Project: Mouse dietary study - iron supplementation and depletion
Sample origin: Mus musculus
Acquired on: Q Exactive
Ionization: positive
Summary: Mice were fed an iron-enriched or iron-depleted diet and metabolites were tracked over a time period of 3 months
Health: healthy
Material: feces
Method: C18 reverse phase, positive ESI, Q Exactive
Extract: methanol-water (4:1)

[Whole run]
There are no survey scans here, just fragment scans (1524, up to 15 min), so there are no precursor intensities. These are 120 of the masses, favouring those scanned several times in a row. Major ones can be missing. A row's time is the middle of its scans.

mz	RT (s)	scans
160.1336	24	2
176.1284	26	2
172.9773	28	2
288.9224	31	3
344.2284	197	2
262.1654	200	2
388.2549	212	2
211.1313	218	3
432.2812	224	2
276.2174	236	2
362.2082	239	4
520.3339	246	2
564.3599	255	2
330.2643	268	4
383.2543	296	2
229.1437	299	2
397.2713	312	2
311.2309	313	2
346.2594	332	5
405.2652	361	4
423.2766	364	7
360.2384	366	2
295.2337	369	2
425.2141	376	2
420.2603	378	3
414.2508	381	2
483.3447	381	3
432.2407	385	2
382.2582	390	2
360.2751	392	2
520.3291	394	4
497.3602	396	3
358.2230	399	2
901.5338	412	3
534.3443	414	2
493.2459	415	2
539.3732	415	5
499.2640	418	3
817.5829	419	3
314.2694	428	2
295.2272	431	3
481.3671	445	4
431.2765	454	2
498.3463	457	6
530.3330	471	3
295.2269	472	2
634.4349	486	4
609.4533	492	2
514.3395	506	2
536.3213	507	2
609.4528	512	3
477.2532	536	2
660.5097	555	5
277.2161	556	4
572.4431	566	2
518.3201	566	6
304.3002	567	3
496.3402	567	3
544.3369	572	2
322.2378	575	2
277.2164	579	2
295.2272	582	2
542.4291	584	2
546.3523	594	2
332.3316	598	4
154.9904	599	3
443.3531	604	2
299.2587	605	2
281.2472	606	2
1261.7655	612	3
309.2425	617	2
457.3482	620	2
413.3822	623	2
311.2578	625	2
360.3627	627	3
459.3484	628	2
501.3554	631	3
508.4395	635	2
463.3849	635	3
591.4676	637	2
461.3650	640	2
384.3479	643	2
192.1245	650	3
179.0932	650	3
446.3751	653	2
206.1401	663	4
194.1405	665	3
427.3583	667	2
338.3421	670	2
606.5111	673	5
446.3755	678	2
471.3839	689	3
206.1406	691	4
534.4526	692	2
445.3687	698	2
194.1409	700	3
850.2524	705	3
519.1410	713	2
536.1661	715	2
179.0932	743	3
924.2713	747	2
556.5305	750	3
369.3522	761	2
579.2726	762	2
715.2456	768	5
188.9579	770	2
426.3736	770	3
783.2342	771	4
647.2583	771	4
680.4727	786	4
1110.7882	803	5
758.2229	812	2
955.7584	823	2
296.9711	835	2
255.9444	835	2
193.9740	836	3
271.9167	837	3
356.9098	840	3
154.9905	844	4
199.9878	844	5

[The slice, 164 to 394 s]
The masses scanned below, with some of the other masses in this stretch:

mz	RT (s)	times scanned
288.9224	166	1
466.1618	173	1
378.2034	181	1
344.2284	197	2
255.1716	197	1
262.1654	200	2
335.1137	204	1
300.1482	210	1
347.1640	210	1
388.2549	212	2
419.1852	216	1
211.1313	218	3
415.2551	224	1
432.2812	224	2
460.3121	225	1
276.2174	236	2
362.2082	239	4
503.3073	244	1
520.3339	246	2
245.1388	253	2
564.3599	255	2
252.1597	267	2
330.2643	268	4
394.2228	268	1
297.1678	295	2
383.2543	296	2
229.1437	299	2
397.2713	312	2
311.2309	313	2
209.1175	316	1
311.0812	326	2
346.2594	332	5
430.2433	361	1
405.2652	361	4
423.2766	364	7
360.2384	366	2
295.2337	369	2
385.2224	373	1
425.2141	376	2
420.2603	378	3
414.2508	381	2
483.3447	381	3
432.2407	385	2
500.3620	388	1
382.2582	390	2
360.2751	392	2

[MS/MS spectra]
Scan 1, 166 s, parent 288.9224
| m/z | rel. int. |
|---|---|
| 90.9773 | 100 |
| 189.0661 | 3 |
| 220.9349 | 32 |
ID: Reads as inorganic or metal-containing ion.

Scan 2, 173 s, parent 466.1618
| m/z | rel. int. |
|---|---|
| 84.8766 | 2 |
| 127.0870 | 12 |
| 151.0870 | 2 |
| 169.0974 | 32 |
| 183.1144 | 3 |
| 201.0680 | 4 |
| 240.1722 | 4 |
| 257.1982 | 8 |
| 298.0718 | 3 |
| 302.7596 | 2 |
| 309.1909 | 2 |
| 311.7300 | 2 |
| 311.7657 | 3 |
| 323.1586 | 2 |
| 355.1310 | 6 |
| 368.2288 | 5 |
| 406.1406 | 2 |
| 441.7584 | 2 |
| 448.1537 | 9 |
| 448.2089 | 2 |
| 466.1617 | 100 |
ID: Mass differences fit H2O to 448.1537. Low-mass fragments fit 151.0870 C8H11N2O+, 127.0870 C6H11N2O+. Candidate ion formulas, none certain: C19H29N3NaO7S+ 0.29.

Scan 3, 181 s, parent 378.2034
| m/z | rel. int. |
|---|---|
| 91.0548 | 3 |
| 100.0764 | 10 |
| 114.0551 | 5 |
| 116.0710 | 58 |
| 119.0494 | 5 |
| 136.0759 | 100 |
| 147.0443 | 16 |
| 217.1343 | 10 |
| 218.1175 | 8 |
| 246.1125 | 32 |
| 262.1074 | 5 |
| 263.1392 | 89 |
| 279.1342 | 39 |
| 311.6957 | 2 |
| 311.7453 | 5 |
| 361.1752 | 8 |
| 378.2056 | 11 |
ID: [M+H]+ of C19H27N3O5; a weak lead is Val-Tyr-Pro, CC(C)C(N)C(=O)NC(Cc1ccc(O)cc1)C(=O)N1CCCC1C(=O)O or something close to it.
Peaks: 378.2056 precursor; 279.1342 C14H19N2O4+ (C5H9NO lost); 263.1392 C14H19N2O3+; 262.1074 C14H16NO4+; 246.1125 C14H16NO3+; 218.1175 C13H16NO2+; 217.1343 C13H17N2O+; 147.0443 C9H7O2+; 136.0759 C8H10NO+; 119.0494 C8H7O+; 116.0710 C5H10NO2+; 114.0551 C5H8NO2+; 100.0764 C5H10NO+
Structure candidates for C19H27N3O5 [M+H]+, most likely first: Val-Tyr-Pro, CC(C)C(N)C(=O)NC(Cc1ccc(O)cc1)C(=O)N1CCCC1C(=O)O (0.13); NCCCCC(=O)NC(Cc1ccc(O)cc1)C(=O)N1CCCC1C(=O)O (in silico) (0.11); Tyr-Val-Pro, CC(C)C(NC(=O)C(N)Cc1ccc(O)cc1)C(=O)N1CCCC1C(=O)O (0.07); other (0.69)

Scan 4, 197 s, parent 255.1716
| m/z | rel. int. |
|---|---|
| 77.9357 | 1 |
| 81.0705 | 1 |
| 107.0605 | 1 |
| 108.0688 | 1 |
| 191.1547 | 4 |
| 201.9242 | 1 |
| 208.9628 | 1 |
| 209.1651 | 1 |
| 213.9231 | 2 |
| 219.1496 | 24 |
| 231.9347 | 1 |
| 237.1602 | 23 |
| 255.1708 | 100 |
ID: Ion C13H23N2O3+, likely [M+H]+ of C13H22N2O3; structure open.
Peaks: 255.1708 precursor; 237.1602 C13H21N2O2+ (H2O lost); 219.1496 C13H19N2O+ (2 H2O lost); 191.1547 C12H19N2+ (CH2O2 + H2O lost); 107.0605 C6H7N2+
Structure candidates for C13H22N2O3 [M+H]+, most likely first: O=C(O)CCCCCCCCC(O)c1cnc[nH]1 (in silico) (0.11); other (0.89)

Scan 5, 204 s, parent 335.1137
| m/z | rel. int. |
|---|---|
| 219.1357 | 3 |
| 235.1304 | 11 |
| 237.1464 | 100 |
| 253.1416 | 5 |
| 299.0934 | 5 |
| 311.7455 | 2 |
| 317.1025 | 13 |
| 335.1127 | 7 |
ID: Candidate ion formulas, none certain: C9H25N2O7P2+ 0.83. Top candidate: [M+H]+ of C9H24N2O7P2. Assuming C9H25N2O7P2+: assigned product ions: 317.1025 C9H23N2O6P2+, 299.0934 C9H21N2O5P2+.

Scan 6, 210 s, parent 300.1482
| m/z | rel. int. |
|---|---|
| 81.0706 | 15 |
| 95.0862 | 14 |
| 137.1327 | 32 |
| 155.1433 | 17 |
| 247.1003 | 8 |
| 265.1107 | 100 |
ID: Tentative composition C11H26NO6S+.
Peaks: 265.1107 C11H21O5S+ (H2O + NH3 lost); 247.1003 C11H19O4S+ (2 H2O + NH3 lost); 155.1433 C10H19O+; 137.1327 C10H17+; 95.0862 C7H11+; 81.0706 C6H9+

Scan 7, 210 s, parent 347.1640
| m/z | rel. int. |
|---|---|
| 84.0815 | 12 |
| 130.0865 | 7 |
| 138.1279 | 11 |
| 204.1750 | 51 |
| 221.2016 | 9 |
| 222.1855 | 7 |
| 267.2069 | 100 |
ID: Mass differences fit SO3 to 267.2069. Candidate ion formulas, none certain: C15H27N2O5S+ 0.54. Top candidate: [M+H]+ of C15H26N2O5S. Assuming C15H27N2O5S+: assigned ions: 267.2069 C15H27N2O2+, 222.1855 C14H24NO+, 221.2016 C14H25N2+, 204.1750 C14H22N+, 138.1279 C9H16N+, 130.0865 C6H12NO2+, 84.0815 C5H10N+.

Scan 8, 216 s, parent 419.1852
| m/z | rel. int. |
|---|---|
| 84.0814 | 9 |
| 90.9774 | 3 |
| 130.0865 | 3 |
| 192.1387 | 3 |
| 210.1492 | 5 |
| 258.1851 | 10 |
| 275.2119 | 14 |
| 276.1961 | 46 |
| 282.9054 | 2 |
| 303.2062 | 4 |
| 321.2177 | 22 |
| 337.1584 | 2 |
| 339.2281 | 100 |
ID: Mass differences fit SO3 to 339.2281. Low-mass fragments fit 84.0814 C5H10N+. Candidate ion formulas, none certain: C18H31N2O7S+ 0.41.

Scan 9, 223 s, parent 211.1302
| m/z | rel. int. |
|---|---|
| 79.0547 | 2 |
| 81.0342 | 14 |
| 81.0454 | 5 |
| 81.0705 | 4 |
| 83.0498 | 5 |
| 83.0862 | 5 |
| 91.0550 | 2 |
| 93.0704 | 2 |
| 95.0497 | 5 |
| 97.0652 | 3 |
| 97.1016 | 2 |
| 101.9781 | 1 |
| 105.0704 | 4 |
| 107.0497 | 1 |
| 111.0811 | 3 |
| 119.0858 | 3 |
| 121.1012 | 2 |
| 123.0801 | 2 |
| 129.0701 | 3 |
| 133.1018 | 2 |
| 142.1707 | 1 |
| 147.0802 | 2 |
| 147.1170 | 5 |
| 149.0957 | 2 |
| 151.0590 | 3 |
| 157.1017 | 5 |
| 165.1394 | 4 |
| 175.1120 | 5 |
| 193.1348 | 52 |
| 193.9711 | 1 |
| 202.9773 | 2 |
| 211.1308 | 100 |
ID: Low-mass fragments fit 83.0862 C6H11+.

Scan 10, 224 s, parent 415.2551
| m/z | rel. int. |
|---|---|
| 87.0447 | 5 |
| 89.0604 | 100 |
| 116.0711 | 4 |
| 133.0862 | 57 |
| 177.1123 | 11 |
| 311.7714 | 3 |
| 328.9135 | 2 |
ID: [M+H]+ of C18H38O10: Nonaethylene glycol, OCCOCCOCCOCCOCCOCCOCCOCCOCCO.
Peaks: 177.1123 C8H17O4+; 133.0862 C6H13O3+; 89.0604 C4H9O2+; 87.0447 C4H7O2+
Structure candidates for C18H38O10 [M+H]+, most likely first: Nonaethylene glycol, OCCOCCOCCOCCOCCOCCOCCOCCOCCO (0.91); other (0.09)

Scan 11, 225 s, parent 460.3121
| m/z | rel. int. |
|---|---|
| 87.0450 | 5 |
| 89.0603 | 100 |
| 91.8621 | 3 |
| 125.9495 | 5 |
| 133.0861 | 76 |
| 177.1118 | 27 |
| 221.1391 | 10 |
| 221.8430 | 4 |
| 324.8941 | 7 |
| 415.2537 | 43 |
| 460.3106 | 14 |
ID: Tentatively PEG-10EO, CCOCCOCCOCCOCCOCCOCCOCCOCCOCCO (C20H42O10, [M+NH4]+).
Peaks: 460.3106 precursor; 415.2537 C18H39O10+ (C2H7N lost); 221.1391 C10H21O5+; 133.0861 C6H13O3+; 89.0603 C4H9O2+; 87.0450 C4H7O2+
Structure candidates for C20H42O10 [M+NH4]+, most likely first: PEG-10EO, CCOCCOCCOCCOCCOCCOCCOCCOCCOCCO (0.54); other (0.46)

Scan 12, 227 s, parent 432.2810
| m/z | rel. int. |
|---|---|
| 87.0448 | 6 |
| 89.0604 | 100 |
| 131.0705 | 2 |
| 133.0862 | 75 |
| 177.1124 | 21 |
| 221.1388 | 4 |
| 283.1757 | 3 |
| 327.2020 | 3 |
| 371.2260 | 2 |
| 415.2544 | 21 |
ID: Comes out with scan 10, and together they fit one molecule, C18H38O10, as [M+H]+ there and [M+NH4]+ here. Likely Nonaethylene glycol, OCCOCCOCCOCCOCCOCCOCCOCCOCCO (C18H38O10, [M+NH4]+).
Peaks: 415.2544 C18H39O10+ (NH3 lost); 177.1124 C8H17O4+; 133.0862 C6H13O3+; 89.0604 C4H9O2+; 87.0448 C4H7O2+
Structure candidates for C18H38O10 [M+NH4]+, most likely first: Nonaethylene glycol, OCCOCCOCCOCCOCCOCCOCCOCCOCCO (0.88); other (0.12)

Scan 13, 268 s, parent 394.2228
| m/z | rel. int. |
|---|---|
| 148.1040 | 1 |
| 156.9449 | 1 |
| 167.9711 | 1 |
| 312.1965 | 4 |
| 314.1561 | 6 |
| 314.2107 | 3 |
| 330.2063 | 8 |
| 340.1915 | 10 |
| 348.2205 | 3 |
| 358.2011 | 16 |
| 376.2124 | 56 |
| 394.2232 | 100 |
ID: Tentative composition C21H32NO6+.
Peaks: 394.2232 precursor; 376.2124 C21H30NO5+ (H2O lost); 340.1915 C21H26NO3+ (3 H2O lost); 330.2063 C20H28NO3+ (CH2O2 + H2O lost); 312.1965 C20H26NO2+

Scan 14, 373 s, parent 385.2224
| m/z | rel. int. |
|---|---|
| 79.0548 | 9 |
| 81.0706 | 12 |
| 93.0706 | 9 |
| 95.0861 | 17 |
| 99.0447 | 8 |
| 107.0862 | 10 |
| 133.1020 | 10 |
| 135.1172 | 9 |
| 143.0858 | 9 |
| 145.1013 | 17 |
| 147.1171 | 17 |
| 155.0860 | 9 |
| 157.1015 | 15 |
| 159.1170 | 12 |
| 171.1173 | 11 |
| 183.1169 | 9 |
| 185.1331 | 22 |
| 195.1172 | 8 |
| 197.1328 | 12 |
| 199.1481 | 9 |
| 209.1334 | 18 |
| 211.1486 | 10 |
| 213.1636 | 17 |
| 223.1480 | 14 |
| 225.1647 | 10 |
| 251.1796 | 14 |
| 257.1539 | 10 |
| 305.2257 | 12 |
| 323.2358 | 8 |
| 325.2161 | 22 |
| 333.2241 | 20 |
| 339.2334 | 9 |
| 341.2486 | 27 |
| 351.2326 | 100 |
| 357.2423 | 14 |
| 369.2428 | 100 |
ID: Low-mass fragments fit 171.1173 C13H15+, 159.1170 C12H15+, 157.1015 C12H13+, 155.0860 C12H11+, 147.1171 C11H15+, 145.1013 C11H13+, 143.0858 C11H11+, 135.1172 C10H15+, 133.1020 C10H13+, 107.0862 C8H11+, 99.0447 C5H7O2+, 95.0861 C7H11+, 93.0706 C7H9+, 81.0706 C6H9+, 79.0548 C6H7+.

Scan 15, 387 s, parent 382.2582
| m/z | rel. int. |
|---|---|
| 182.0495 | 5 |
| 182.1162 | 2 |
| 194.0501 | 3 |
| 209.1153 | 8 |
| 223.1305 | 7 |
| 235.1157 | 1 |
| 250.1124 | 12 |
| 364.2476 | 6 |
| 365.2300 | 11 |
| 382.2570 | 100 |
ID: Ion C19H37NNaO5+, likely [M+Na]+ of C19H37NO5; structure open. Another ion of the same compound would help confirm this.
Peaks: 382.2570 precursor; 365.2300 C19H34NaO5+ (NH3 lost); 364.2476 C19H35NNaO4+ (H2O lost); 223.1305 C11H20NaO3+; 209.1153 C10H18NaO3+; 182.1162 C8H17NNaO2+

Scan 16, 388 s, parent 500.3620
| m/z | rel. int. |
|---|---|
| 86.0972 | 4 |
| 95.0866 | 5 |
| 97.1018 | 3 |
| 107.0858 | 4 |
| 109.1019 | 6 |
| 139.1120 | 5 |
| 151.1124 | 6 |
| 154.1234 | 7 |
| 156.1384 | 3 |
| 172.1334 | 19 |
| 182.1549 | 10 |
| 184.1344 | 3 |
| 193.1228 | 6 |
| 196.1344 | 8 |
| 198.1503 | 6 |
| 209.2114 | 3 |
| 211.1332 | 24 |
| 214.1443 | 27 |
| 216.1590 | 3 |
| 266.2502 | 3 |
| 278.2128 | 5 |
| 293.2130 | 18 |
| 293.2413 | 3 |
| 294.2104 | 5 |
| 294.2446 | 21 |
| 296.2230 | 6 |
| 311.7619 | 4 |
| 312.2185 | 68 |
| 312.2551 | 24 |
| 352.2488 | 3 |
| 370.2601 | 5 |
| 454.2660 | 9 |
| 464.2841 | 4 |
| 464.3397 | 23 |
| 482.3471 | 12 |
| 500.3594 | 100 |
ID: Low-mass fragments fit 154.1234 C9H16NO+, 151.1124 C10H15O+, 109.1019 C8H13+, 107.0858 C8H11+, 95.0866 C7H11+, 86.0972 C5H12N+.

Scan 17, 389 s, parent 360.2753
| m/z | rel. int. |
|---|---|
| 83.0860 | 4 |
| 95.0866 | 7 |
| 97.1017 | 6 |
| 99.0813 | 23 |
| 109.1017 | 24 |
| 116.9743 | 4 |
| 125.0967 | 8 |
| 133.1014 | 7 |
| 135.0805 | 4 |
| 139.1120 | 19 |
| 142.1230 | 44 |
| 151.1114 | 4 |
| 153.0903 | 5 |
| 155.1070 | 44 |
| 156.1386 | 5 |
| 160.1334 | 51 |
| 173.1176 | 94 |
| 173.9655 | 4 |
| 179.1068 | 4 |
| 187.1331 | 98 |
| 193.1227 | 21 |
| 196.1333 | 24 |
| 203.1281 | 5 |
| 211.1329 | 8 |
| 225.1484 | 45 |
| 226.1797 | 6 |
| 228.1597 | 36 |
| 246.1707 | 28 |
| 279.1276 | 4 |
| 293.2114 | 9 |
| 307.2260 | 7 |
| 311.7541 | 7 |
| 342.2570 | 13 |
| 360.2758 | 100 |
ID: Comes out with scan 15, and the two masses fit one molecule, C19H37NO5, as [M+Na]+ there and [M+H]+ here. That would make the ion C19H38NO5+.
Peaks: 360.2758 precursor; 293.2114 C18H29O3+; 246.1707 C12H24NO4+; 228.1597 C12H22NO3+; 203.1281 C10H19O4+; 196.1333 C11H18NO2+; 193.1227 C12H17O2+; 187.1331 C10H19O3+; 179.1068 C11H15O2+; 173.1176 C9H17O3+; 160.1334 C8H18NO2+; 156.1386 C9H18NO+; 155.1070 C9H15O2+; 151.1114 C10H15O+; 142.1230 C8H16NO+; 139.1120 C9H15O+; 135.0805 C9H11O+; 133.1014 C10H13+; 125.0967 C8H13O+; 109.1017 C8H13+; 99.0813 C6H11O+; 97.1017 C7H13+; 95.0866 C7H11+; 83.0860 C6H11+

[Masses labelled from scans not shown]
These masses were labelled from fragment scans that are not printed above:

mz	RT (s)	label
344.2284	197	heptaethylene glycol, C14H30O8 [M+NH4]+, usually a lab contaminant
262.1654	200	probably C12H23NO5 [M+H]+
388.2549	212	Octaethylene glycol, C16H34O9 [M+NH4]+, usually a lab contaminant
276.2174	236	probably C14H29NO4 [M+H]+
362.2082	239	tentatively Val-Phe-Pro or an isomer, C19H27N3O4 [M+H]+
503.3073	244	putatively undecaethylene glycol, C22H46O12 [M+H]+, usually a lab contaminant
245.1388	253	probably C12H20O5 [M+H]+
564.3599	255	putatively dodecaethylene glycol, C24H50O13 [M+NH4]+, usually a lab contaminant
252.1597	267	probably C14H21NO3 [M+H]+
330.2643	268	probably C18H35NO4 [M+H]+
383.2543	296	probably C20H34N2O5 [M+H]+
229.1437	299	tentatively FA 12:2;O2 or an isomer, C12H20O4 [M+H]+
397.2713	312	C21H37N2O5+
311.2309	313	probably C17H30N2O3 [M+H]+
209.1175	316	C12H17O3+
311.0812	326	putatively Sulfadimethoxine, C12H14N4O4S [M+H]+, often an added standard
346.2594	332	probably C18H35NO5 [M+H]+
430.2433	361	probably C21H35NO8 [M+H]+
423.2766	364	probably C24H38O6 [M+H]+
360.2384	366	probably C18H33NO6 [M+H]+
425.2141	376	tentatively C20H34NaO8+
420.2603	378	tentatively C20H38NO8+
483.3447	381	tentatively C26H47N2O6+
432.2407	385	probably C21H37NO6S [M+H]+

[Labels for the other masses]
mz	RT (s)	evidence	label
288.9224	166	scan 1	probably an inorganic or metal-containing ion
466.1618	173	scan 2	unassigned
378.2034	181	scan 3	tentatively Val-Tyr-Pro or an isomer, C19H27N3O5 [M+H]+
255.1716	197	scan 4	probably C13H22N2O3 [M+H]+
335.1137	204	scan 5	unassigned
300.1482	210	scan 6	tentatively C11H26NO6S+
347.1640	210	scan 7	unassigned
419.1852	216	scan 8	unassigned
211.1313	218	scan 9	unassigned
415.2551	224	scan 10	Nonaethylene glycol, C18H38O10 [M+H]+, usually a lab contaminant
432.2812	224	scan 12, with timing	probably [M+NH4]+ of the molecule that gives 415.2551 (Nonaethylene glycol), usually a lab contaminant
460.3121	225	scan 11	tentatively PEG-10EO, C20H42O10 [M+NH4]+, usually a lab contaminant
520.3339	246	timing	probably [M+NH4]+ of the molecule that gives 503.3073 (putatively undecaethylene glycol), usually a lab contaminant
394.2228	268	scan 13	tentatively C21H32NO6+
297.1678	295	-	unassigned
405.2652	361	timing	probably [M+H-H2O]+ of the molecule that gives 423.2766 (C24H38O6)
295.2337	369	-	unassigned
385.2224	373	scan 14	unassigned
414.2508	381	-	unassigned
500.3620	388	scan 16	unassigned
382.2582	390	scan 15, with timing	probably [M+Na]+ of the molecule that gives 360.2751 (C19H37NO5)
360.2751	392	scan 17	probably C19H37NO5 [M+H]+

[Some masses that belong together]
- At 224 s, 2 masses probably come from one molecule, Nonaethylene glycol (C18H38O10), usually a lab contaminant: 415.2551 [M+H]+ and 432.2812 [M+NH4]+.
- At 244 s, 2 masses probably come from one molecule, putatively undecaethylene glycol (C22H46O12), usually a lab contaminant: 503.3073 [M+H]+ and 520.3339 [M+NH4]+.
- At 364 s, 2 masses probably come from one molecule, C24H38O6: 423.2766 [M+H]+ and 405.2652 [M+H-H2O]+.
- At 392 s, 2 masses probably come from one molecule, C19H37NO5: 360.2751 [M+H]+ and 382.2582 [M+Na]+.